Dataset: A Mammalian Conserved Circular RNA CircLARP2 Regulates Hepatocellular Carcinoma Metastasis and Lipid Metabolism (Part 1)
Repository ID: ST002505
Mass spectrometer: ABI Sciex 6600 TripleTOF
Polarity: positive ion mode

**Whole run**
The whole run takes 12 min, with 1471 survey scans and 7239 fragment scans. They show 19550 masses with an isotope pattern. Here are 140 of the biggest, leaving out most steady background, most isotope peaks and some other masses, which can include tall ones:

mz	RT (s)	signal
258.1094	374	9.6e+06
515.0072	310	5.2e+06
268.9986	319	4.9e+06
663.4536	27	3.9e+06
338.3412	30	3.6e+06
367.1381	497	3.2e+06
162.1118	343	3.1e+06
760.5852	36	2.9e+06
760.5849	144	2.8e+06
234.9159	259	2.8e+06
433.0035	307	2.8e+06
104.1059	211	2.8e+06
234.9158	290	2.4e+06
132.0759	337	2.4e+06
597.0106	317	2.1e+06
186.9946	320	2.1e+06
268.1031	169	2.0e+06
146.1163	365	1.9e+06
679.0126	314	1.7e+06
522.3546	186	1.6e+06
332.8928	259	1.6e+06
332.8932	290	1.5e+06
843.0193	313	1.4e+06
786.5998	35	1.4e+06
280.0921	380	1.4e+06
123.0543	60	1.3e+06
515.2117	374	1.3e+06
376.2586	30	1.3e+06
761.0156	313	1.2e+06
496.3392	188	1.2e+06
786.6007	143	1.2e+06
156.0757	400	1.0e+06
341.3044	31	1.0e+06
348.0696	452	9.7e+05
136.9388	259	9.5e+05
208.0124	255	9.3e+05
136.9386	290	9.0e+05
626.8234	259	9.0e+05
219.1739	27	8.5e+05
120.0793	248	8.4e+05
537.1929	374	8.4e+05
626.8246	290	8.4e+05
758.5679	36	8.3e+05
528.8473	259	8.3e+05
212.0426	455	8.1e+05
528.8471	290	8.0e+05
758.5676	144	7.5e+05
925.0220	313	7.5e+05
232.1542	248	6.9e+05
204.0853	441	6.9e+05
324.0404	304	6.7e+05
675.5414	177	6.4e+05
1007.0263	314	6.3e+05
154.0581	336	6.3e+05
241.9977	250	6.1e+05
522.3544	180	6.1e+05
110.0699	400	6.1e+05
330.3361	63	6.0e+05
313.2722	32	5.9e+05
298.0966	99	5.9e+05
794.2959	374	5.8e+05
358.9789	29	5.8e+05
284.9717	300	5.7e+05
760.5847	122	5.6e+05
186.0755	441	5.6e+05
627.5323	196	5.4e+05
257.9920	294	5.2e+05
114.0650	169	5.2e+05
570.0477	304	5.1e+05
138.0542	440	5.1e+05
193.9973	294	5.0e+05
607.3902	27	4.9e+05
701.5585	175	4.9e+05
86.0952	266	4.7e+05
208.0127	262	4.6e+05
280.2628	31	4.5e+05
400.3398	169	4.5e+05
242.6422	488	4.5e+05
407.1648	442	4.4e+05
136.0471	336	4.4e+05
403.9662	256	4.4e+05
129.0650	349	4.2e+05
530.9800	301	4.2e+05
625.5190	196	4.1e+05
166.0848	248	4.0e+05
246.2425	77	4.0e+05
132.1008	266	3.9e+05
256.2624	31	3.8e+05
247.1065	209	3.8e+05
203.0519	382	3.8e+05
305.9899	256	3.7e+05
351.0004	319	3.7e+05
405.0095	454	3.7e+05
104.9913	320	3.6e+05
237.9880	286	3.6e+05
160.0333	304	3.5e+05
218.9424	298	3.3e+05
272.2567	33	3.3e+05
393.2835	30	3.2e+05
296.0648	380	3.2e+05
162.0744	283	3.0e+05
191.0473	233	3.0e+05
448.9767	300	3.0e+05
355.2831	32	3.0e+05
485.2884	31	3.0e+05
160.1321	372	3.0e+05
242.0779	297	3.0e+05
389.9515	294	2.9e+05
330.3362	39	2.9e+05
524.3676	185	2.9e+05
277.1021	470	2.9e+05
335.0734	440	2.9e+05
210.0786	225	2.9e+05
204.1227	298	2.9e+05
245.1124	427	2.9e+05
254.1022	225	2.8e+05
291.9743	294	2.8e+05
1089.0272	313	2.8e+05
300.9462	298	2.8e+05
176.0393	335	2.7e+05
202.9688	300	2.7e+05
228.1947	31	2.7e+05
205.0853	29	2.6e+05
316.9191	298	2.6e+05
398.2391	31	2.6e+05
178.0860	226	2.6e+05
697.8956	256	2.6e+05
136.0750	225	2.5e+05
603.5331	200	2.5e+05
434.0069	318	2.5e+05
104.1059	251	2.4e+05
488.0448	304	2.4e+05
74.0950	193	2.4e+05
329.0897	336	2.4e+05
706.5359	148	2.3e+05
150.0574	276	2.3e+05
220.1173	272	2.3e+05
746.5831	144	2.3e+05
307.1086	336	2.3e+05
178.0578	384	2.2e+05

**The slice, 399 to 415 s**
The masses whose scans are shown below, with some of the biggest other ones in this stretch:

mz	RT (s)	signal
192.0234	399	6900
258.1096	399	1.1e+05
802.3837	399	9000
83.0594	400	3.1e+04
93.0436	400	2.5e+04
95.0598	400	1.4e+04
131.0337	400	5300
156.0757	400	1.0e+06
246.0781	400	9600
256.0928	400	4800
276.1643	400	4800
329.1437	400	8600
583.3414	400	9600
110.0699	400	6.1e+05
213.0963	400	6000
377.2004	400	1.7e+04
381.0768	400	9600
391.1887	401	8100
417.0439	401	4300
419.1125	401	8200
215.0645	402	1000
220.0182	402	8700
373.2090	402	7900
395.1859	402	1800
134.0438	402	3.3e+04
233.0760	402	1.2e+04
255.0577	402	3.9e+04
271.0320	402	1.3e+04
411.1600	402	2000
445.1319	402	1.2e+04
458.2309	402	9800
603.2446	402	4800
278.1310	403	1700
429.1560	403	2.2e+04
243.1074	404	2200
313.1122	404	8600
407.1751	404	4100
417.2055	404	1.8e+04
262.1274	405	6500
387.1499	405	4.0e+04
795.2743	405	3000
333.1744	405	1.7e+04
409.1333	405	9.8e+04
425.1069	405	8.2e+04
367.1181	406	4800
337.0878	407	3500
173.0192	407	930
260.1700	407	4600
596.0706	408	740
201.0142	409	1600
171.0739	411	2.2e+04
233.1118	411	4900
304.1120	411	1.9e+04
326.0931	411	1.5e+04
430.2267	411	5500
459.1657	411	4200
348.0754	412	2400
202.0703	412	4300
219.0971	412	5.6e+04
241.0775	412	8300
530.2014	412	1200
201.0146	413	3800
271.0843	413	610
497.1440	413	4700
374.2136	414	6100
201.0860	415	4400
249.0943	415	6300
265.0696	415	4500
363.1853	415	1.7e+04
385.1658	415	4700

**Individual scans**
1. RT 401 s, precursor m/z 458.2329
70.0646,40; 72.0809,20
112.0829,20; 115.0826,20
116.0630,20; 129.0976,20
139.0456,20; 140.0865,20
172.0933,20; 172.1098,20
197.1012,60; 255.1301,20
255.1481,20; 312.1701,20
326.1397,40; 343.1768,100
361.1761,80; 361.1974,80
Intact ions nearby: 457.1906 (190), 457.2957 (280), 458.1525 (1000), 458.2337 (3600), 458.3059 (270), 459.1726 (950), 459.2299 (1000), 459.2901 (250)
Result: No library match. Formula: undetermined. Low-mass fragments fit 72.0809 C4H10N+, 70.0646 C4H8N+.

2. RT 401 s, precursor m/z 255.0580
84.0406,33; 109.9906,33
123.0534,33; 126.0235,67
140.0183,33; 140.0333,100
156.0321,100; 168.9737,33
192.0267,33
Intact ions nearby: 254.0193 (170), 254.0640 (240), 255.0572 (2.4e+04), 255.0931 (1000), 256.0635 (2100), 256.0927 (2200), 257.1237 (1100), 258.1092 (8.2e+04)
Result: C8H12N2NaO6+; most likely C8H12N2O6 as [M+Na]+. No structure assigned. This ion alone may not settle the call. Estimated probability 0.90.
Peak formulas, by exact mass: 84.0406: C2H7NNaO+; 123.0534: C4H8N2NaO+; 140.0183: C2H6NO6+; 140.0333: C6H6NO3+; 168.9737: C4H2NaO6+; 192.0267: C7H7NNaO4+

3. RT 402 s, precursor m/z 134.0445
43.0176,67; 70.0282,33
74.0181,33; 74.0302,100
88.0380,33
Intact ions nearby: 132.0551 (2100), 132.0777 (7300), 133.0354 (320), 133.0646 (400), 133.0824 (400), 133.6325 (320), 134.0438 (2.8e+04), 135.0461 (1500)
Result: The ion is C4H8NO4+. Much of the strong signal is not assigned to this ion.

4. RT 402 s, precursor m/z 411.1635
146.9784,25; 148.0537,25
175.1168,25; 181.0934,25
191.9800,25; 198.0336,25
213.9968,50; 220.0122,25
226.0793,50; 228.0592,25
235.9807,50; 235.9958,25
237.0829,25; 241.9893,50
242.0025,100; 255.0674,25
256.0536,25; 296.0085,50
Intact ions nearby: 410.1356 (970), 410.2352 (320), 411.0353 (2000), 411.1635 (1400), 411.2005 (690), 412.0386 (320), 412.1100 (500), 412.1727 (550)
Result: The ion is C16H28KN4O6+. This ion alone may not settle the call. The spectrum may be mixed.

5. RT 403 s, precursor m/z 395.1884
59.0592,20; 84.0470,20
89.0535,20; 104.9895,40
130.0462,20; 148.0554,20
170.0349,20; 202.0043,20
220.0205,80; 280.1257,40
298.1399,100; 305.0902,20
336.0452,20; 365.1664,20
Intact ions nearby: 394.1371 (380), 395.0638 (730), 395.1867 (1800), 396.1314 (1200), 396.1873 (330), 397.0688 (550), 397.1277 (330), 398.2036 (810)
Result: C16H28N4NaO6+; most likely C16H28N4O6 as [M+Na]+. No structure assigned. This ion alone may not settle the call. Estimated probability 0.93.
Peak formulas, by exact mass: 59.0592: C2H7N2+; 220.0205: C8H7NNaO5+; 280.1257: C11H19N3NaO4+; 298.1399: C13H20N3O5+

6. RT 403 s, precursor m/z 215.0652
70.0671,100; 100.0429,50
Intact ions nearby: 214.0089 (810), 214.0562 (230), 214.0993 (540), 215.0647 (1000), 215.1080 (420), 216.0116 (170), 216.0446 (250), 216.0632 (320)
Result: Ion formula probably C8H11N2O5+. This ion alone may not settle the call. Much of the strong signal is not assigned to this ion.

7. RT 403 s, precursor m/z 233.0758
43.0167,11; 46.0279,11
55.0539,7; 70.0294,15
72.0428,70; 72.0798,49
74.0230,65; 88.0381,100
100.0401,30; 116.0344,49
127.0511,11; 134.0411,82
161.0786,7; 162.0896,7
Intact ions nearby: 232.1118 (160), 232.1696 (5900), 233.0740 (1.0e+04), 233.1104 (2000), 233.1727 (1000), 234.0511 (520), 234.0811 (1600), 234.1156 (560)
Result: Comes out with scan 2, and the two masses fit one molecule, C8H12N2O6, as [M+Na]+ there and [M+H]+ here. That would make the ion C8H13N2O6+.
Chance of each structure for C8H12N2O6 [M+H]+: 28% 2-[(2-acetamidoacetyl)amino]butanedioic acid, CC(=O)NCC(=O)NC(CC(=O)O)C(=O)O; 72% not listed
Peak formulas, by exact mass: 43.0167: C2H3O+; 46.0279: CH4NO+; 55.0539: C4H7+; 70.0294: C3H4NO+; 72.0798: C4H10N+; 74.0230: C2H4NO2+; 88.0381: C3H6NO2+; 100.0401: C4H6NO2+; 116.0344: C4H6NO3+; 127.0511: C5H7N2O2+

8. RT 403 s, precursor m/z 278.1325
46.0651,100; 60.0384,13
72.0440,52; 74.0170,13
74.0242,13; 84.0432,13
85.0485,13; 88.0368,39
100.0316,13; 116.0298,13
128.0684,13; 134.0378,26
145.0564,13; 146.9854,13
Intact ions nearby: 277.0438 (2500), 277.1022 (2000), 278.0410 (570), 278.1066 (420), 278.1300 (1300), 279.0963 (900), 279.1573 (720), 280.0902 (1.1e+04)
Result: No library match. Formula: undetermined. Low-mass fragments fit 74.0242 C2H4NO2+, 72.0440 C3H6NO+, 46.0651 C2H8N+. The spectrum may be mixed.

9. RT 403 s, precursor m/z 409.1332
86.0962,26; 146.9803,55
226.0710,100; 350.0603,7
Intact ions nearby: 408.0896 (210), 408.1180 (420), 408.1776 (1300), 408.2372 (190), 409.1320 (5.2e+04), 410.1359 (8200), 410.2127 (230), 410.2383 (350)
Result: C13H27N2NaO9P+; most likely C13H27N2O9P as [M+Na]+. No structure assigned. Estimated probability 0.83.
Chance of each structure for C13H27N2O9P [M+Na]+: 15% CC(=O)NC1C(OP(=O)([O-])OCC[N+](C)(C)C)OC(CO)C(O)C1O (in silico); 85% not listed
Peak formulas, by exact mass: 86.0962: C5H12N+; 226.0710: C10H12NO5+; 350.0603: C10H18NNaO9P+

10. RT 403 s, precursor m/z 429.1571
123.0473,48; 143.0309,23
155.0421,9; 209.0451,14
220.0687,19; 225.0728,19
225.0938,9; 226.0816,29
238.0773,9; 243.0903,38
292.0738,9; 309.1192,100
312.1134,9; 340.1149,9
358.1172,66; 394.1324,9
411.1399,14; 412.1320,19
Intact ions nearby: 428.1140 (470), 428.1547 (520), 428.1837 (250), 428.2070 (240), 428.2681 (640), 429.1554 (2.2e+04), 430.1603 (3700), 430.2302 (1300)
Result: Ion formula probably C15H26N4NaO9+. This ion alone may not settle the call. Estimated probability 0.71.
Peak formulas, by exact mass: 220.0687: C8H11N3NaO3+; 225.0938: C7H14N4NaO3+; 292.0738: C7H15N3NaO8+; 340.1149: C14H18N3O7+; 412.1320: C15H23N3NaO9+

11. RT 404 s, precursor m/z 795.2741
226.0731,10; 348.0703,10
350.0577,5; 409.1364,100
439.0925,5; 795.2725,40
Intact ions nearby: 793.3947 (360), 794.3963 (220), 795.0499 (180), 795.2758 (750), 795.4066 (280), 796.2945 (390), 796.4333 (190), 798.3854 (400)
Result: Comes out with scan 9, and together they fit one molecule, C13H27N2O9P, as [M+Na]+ there and [2M+Na]+ here. The ion is then C26H54N4NaO18P2+.

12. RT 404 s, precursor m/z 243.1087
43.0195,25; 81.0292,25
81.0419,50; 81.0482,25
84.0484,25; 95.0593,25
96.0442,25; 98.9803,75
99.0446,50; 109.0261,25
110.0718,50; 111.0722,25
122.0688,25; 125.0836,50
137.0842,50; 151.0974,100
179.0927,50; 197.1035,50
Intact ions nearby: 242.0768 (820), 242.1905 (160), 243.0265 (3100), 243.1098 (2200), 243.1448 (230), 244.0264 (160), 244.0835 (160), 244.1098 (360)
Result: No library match. Formula: undetermined. Mass differences fit CH2O2 to 197.1035, CH2O2 + H2O to 179.0927. The spectrum may be mixed.

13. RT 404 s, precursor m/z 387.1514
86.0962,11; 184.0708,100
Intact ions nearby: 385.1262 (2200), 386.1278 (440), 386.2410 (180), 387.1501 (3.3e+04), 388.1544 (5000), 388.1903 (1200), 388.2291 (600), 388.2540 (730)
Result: Elutes with scan 9, and together they fit one molecule, C13H27N2O9P, as [M+Na]+ there and [M+H]+ here. That would make the ion C13H28N2O9P+.

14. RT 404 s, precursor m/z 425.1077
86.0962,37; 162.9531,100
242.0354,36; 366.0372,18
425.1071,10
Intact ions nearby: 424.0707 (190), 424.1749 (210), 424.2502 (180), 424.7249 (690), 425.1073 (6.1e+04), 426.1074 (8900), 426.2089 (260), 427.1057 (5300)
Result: Elutes with scan 9, and the two masses fit one molecule, C13H27N2O9P, as [M+Na]+ there and [M+K]+ here. That would make the ion C13H27KN2O9P+.
Peak formulas, by exact mass: 86.0962: C5H12N+; 242.0354: C8H14KNO3P+; 366.0372: C10H18KNO9P+; 425.1071: precursor

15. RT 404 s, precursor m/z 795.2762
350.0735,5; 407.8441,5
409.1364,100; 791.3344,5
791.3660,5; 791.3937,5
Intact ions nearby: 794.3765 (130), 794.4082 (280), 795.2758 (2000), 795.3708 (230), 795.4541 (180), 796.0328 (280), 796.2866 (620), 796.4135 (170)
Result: Appears at about the same time as scan 9, and together they fit one molecule, C13H27N2O9P, as [M+Na]+ there and [2M+Na]+ here. So this ion is probably C26H54N4NaO18P2+.

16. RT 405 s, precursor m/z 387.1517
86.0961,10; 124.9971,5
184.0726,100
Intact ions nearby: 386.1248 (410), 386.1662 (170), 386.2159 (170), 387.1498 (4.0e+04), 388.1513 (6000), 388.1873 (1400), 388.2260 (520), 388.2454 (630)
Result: Elutes with scan 9, and the two masses fit one molecule, C13H27N2O9P, as [M+Na]+ there and [M+H]+ here. That would make the ion C13H28N2O9P+.
Chance of each structure for C13H27N2O9P [M+H]+: 11% CC(=O)NC1C(OP(=O)([O-])OCC[N+](C)(C)C)OC(CO)C(O)C1O (in silico); 89% not listed
Peak formulas, by exact mass: 86.0961: C5H12N+; 124.9971: C4HN2O3+; 184.0726: C5H15NO4P+

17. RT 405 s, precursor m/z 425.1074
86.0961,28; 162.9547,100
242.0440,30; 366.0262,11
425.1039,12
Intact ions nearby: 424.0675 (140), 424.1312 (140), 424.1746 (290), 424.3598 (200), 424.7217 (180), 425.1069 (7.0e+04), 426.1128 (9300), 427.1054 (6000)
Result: Appears at about the same time as scan 9, and together they fit one molecule, C13H27N2O9P, as [M+Na]+ there and [M+K]+ here. That would make the ion C13H27KN2O9P+.
Peak formulas, by exact mass: 86.0961: C5H12N+; 425.1039: precursor

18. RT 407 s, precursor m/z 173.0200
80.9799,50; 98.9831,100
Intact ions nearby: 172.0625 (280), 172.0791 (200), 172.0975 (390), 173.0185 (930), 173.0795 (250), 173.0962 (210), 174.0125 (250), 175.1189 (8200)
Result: C3H10O6P+; most likely C3H9O6P as [M+H]+. No structure assigned. A better scan would help confirm this. Estimated probability 0.71.
Chance of each structure for C3H9O6P [M+H]+: 28% Glycerol 3-phosphate, O=P(O)(O)OCC(O)CO; 9% 1,1-dihydroxypropan-2-yl dihydrogen phosphate, CC(OP(=O)(O)O)C(O)O; 7% 1,3-dihydroxypropyl dihydrogen phosphate, O=P(O)(O)OC(O)CCO; 3% 1-hydroxyethyl hydroxymethyl hydrogen phosphate, CC(O)OP(=O)(O)OCO; 53% not listed
Peak formulas, by exact mass: 98.9831: H4O4P+

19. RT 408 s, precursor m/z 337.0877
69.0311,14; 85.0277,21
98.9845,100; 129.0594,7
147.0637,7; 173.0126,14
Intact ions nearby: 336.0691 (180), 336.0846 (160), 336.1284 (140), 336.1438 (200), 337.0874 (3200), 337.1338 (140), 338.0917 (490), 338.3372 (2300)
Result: C9H22O11P+; most likely C9H21O11P as [M+H]+. No structure assigned. Estimated probability 0.91.
Chance of each structure for C9H21O11P [M+H]+: 17% O=P(O)(OCC(O)CO)OCC(O)C(O)C(O)C(O)CO (in silico); 83% not listed
Peak formulas, by exact mass: 85.0277: C4H5O2+; 98.9845: H4O4P+; 147.0637: C6H11O4+

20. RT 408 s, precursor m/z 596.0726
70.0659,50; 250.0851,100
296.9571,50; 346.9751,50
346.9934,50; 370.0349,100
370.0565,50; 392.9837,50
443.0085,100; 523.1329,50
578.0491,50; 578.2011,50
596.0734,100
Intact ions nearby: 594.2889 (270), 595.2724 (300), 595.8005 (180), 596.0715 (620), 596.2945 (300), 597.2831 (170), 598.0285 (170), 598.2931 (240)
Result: Ion formula probably C16H25N5NaO14P2+. This ion alone may not settle the call. Estimated probability 0.58. The spectrum may be mixed.
Peak formulas, by exact mass: 70.0659: C4H8N+; 596.0734: precursor

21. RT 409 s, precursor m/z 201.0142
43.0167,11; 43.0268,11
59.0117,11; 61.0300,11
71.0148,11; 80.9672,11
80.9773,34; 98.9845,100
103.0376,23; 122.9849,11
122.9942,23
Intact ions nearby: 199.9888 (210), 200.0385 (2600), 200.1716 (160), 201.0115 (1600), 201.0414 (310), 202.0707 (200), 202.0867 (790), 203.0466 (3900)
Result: C4H10O7P+; most likely C4H9O7P as [M+H]+. No structure assigned. Estimated probability 0.94.
Chance of each structure for C4H9O7P [M+H]+: 20% COC(=O)C(O)COP(=O)(O)O (in silico); 9% Erythrose 4-phosphate, O=CC(O)C(O)COP(=O)(O)O; 71% not listed
Peak formulas, by exact mass: 43.0167: C2H3O+; 59.0117: C2H3O2+; 98.9845: H4O4P+; 103.0376: C4H7O3+; 122.9849: C2H4O4P+

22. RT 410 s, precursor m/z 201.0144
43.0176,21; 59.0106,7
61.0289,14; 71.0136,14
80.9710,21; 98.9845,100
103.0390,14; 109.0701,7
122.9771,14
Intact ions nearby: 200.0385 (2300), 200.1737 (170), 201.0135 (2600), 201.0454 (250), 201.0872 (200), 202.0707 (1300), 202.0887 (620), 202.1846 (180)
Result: C4H10O7P+; most likely C4H9O7P as [M+H]+. No structure assigned. Estimated probability 0.95.
Chance of each structure for C4H9O7P [M+H]+: 20% COC(=O)C(O)COP(=O)(O)O (in silico); 9% Erythrose 4-phosphate, O=CC(O)C(O)COP(=O)(O)O; 71% not listed
Peak formulas, by exact mass: 43.0176: C2H3O+; 61.0289: C2H5O2+; 71.0136: C3H3O2+; 98.9845: H4O4P+; 103.0390: C4H7O3+

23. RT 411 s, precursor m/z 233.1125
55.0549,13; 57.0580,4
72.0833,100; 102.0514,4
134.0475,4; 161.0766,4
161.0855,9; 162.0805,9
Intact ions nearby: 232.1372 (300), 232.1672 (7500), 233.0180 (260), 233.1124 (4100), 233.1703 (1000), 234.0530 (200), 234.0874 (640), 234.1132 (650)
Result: The ion is C9H17N2O5+. A better scan would help confirm this. Much of the strong signal is not assigned to this ion.

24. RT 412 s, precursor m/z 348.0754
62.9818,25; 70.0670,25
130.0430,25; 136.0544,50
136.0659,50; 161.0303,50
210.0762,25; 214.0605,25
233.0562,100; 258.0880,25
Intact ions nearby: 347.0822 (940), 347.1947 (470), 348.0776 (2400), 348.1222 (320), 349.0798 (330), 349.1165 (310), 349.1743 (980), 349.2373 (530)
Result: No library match. Formula: undetermined.

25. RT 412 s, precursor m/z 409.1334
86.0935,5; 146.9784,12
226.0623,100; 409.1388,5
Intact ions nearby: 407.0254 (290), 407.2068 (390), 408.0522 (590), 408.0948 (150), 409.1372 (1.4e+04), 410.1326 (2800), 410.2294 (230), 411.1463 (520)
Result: C13H27N2NaO9P+; most likely C13H27N2O9P as [M+Na]+. No structure assigned. Estimated probability 0.83.
Chance of each structure for C13H27N2O9P [M+Na]+: 15% CC(=O)NC1C(OP(=O)([O-])OCC[N+](C)(C)C)OC(CO)C(O)C1O (in silico); 85% not listed
Peak formulas, by exact mass: 226.0623: C10H13NO3P+; 409.1388: precursor

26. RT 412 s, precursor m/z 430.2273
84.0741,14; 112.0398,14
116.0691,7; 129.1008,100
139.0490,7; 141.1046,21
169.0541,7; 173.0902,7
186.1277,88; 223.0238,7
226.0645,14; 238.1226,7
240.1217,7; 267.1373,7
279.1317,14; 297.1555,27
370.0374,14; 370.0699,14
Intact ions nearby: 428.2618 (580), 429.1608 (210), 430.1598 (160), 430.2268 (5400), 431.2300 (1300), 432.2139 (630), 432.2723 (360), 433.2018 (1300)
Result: C18H32N5O7+; most likely C18H31N5O7 as [M+H]+. No structure assigned. A better scan would help confirm this. Estimated probability 0.85.
Chance of each structure for C18H31N5O7 [M+H]+: 7% NCCCCC(NC(=O)CNC(=O)C(N)CCC(=O)O)C(=O)N1CCCC1C(=O)O (in silico); 3% NCCCCC(N)C(=O)NCC(=O)NC(CCC(=O)O)C(=O)N1CCCC1C(=O)O (in silico); 90% not listed
Peak formulas, by exact mass: 112.0398: C5H6NO2+; 186.1277: C13H16N+; 238.1226: C16H16NO+; 240.1217: C12H18NO4+; 297.1555: C13H21N4O4+

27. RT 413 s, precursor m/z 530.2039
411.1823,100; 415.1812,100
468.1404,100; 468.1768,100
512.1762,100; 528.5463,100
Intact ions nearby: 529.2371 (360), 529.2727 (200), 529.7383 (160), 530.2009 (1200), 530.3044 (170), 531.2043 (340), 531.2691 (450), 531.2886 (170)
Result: Ion formula probably C20H36NO15+. This ion alone may not settle the call. Estimated probability 0.74.
Peak formulas, by exact mass: 411.1823: C17H31O11+; 415.1812: C16H31O12+

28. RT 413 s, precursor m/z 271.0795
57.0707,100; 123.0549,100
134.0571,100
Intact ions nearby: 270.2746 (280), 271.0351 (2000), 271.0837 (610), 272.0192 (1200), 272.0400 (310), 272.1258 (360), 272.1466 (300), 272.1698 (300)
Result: Ion formula probably C10H16NaO7+. This ion alone may not settle the call. Estimated probability 0.57.
Peak formulas, by exact mass: 57.0707: C4H9+

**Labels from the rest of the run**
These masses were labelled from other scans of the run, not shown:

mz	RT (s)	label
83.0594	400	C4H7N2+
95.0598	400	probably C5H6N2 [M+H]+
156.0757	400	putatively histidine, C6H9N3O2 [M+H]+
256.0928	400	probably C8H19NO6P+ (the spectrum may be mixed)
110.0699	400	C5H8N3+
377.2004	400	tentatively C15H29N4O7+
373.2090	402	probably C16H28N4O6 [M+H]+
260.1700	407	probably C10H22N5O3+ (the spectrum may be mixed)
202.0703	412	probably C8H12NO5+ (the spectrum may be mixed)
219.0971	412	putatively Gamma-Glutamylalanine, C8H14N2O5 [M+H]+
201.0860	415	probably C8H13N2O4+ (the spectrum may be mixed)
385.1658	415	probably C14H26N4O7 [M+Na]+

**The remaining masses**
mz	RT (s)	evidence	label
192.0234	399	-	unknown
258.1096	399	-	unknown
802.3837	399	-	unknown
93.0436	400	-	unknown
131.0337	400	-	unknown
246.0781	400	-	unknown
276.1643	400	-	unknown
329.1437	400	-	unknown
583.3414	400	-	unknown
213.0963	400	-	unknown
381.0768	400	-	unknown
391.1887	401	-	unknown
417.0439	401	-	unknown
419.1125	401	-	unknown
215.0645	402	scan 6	tentatively C8H11N2O5+ (the spectrum may be mixed)
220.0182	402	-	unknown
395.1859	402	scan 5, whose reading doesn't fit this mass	unknown
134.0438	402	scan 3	probably C4H8NO4+ (the spectrum may be mixed)
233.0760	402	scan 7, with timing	probably [M+H]+ of the molecule that gives 255.0577 (C8H12N2O6)
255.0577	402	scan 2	probably C8H12N2O6 [M+Na]+
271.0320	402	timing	probably [M+K]+ of the molecule that gives 255.0577 (C8H12N2O6)
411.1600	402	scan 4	probably C16H28KN4O6+ (the spectrum may be mixed)
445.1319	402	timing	probably [M+K]+ of the molecule that gives 429.1560 (tentatively C15H26N4O9)
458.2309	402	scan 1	unknown
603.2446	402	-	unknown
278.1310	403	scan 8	unknown
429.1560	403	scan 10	tentatively C15H26N4NaO9+, which with 407.1751 and 445.1319 fits [M+Na]+ of C15H26N4O9
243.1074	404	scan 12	unknown
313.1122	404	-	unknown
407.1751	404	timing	probably [M+H]+ of the molecule that gives 429.1560 (tentatively C15H26N4O9)
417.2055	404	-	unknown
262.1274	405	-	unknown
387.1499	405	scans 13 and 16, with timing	probably [M+H]+ of the molecule that gives 409.1333 (C13H27N2O9P)
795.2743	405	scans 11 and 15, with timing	probably [2M+Na]+ of the molecule that gives 409.1333 (C13H27N2O9P)
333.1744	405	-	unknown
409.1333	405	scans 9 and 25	probably C13H27N2O9P [M+Na]+
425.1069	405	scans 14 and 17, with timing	probably [M+K]+ of the molecule that gives 409.1333 (C13H27N2O9P)
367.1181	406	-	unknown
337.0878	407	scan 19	probably C9H21O11P [M+H]+
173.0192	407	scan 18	probably C3H9O6P [M+H]+
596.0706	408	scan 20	tentatively C16H25N5NaO14P2+ (the spectrum may be mixed)
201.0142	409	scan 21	probably C4H9O7P [M+H]+
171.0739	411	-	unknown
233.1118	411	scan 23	probably C9H17N2O5+ (the spectrum may be mixed)
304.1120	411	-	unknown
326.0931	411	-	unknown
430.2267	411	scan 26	probably C18H31N5O7 [M+H]+
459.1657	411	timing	probably [2M+Na]+ of the molecule that gives 219.0971 (putatively Gamma-Glutamylalanine)
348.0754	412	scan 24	unknown
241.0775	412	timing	probably [M+Na]+ of the molecule that gives 219.0971 (putatively Gamma-Glutamylalanine)
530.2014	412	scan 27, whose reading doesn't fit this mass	unknown
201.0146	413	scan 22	probably C4H9O7P [M+H]+
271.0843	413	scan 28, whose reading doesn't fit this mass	unknown
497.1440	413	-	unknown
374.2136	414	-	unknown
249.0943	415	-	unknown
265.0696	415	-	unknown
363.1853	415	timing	probably [M+H]+ of the molecule that gives 385.1658 (C14H26N4O7)

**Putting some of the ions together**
- At 402 s, 3 masses probably come from one molecule, C8H12N2O6: 255.0577 [M+Na]+, 233.0760 [M+H]+ and 271.0320 [M+K]+.
- At 403 s, 3 masses probably come from one molecule, C15H26N4O9: 429.1560 [M+Na]+, 407.1751 [M+H]+ and 445.1319 [M+K]+.
- At 405 s, 4 masses probably come from one molecule, C13H27N2O9P: 409.1333 [M+Na]+, 387.1499 [M+H]+, 425.1069 [M+K]+ and 795.2743 [2M+Na]+.
- At 412 s, 3 masses probably come from one molecule, putatively Gamma-Glutamylalanine (C8H14N2O5): 219.0971 [M+H]+, 241.0775 [M+Na]+ and 459.1657 [2M+Na]+.
- At 415 s, 2 masses probably come from one molecule, C14H26N4O7: 385.1658 [M+Na]+ and 363.1853 [M+H]+.